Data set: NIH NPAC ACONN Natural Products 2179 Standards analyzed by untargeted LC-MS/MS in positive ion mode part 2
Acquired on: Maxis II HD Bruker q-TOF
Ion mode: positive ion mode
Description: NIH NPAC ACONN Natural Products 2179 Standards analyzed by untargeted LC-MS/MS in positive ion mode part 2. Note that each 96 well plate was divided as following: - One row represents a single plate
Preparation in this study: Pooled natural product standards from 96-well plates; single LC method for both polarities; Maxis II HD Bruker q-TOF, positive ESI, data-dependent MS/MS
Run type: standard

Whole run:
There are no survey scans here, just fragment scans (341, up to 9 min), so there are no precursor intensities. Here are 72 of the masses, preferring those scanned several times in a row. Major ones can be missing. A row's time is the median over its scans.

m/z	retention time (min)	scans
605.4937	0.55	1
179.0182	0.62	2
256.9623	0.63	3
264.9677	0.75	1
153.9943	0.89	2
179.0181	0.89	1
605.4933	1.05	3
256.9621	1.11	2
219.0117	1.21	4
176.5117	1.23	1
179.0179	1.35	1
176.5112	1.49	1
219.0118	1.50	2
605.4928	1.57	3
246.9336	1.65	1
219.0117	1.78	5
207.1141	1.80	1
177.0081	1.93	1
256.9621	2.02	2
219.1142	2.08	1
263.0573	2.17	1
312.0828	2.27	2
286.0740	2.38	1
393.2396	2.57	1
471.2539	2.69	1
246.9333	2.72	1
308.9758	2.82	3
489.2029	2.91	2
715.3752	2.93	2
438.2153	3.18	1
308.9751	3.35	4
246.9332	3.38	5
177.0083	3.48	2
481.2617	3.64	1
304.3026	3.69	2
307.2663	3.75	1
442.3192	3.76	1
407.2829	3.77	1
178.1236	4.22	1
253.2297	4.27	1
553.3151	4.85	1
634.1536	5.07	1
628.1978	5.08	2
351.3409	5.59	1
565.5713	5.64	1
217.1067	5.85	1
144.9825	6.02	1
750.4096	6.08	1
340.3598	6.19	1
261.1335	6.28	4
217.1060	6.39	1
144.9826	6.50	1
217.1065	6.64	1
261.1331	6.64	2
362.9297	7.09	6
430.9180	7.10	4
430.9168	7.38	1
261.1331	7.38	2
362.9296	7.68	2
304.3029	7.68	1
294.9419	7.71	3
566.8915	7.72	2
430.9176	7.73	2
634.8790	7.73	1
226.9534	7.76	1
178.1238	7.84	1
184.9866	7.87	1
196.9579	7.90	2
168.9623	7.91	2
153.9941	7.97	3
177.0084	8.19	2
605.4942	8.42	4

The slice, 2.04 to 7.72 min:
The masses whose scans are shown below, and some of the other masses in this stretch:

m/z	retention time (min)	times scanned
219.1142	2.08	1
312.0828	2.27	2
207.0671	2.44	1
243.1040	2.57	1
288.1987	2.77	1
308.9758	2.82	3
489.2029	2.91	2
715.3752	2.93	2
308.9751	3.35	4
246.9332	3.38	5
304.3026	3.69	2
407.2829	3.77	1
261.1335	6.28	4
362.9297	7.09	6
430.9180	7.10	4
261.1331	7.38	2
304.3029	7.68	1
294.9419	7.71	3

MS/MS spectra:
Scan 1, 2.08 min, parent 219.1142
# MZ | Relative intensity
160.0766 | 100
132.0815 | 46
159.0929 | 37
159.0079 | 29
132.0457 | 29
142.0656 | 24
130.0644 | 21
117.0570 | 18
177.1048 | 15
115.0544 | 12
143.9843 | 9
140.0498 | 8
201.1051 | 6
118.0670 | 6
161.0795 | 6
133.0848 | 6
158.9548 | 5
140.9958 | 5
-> Ion C12H15N2O2+, likely [M+H]+ of C12H14N2O2; structure open. Likely class: Indoles and derivatives.
Ranked candidates for C12H14N2O2 [M+H]+:
  1-acetyl-1,2,3,3a,8,8ahexahydropyrrolo[2,3-b]indol-3a-ol, CC(=O)N1CCC2(O)c3ccccc3NC12 0.08
  N-[2-(2-oxo-1,3-dihydroindol-3-yl)ethyl]acetamide, CC(=O)NCCC1C(=O)Nc2ccccc21 0.06
  N-Acetylserotonin, CC(=O)NCCc1c[nH]c2ccc(O)cc12 0.03
  other 0.83

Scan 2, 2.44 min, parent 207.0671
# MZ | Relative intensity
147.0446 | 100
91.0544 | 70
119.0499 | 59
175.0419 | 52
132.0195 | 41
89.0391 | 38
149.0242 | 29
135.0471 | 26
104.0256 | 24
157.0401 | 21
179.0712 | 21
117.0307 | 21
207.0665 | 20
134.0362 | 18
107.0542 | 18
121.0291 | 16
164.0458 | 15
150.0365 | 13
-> Composition C11H11O4+; not identified further.

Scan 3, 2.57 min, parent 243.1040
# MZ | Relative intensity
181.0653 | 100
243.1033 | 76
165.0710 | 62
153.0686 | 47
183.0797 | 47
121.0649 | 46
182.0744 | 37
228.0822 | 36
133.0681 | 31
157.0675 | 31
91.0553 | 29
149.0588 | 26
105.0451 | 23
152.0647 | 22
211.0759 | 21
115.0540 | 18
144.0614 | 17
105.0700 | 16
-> Ion C15H15O3+, likely [M+H]+ of C15H14O3; structure open.

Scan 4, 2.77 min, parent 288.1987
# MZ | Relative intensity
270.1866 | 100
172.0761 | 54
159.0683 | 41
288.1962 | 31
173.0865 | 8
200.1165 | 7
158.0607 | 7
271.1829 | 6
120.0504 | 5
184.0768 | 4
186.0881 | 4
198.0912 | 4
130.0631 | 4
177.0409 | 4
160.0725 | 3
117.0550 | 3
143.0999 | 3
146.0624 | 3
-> Composition C18H26NO2+; not identified further. Likely class: Quinolines and derivatives.

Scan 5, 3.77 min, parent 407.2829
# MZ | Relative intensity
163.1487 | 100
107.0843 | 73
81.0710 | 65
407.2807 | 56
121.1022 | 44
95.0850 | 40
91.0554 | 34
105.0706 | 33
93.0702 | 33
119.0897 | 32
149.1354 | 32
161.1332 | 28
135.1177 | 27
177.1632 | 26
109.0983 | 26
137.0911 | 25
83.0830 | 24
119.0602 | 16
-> Composition C24H39O5+; not identified further.

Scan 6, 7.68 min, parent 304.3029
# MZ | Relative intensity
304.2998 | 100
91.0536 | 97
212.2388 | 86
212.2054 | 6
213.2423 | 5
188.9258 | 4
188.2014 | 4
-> Benzododecinium, CCCCCCCCCCCC[N+](C)(C)Cc1ccccc1 or a close isomer (C21H38N, [M]+). Likely class: Benzene and substituted derivatives.
Ranked candidates for C21H38N [M]+:
  Benzododecinium, CCCCCCCCCCCC[N+](C)(C)Cc1ccccc1 0.48
  other 0.52

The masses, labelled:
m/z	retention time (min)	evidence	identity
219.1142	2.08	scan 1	probably C12H14N2O2 [M+H]+
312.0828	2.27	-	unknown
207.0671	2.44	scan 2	C11H11O4+
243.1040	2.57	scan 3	probably C15H14O3 [M+H]+
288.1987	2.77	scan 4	C18H26NO2+
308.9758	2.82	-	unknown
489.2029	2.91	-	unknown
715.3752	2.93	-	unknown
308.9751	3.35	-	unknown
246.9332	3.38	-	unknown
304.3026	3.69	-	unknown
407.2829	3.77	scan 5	C24H39O5+
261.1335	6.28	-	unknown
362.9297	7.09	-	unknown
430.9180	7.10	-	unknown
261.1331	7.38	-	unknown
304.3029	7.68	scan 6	Benzododecinium or an isomer, C21H38N [M]+, usually a lab contaminant
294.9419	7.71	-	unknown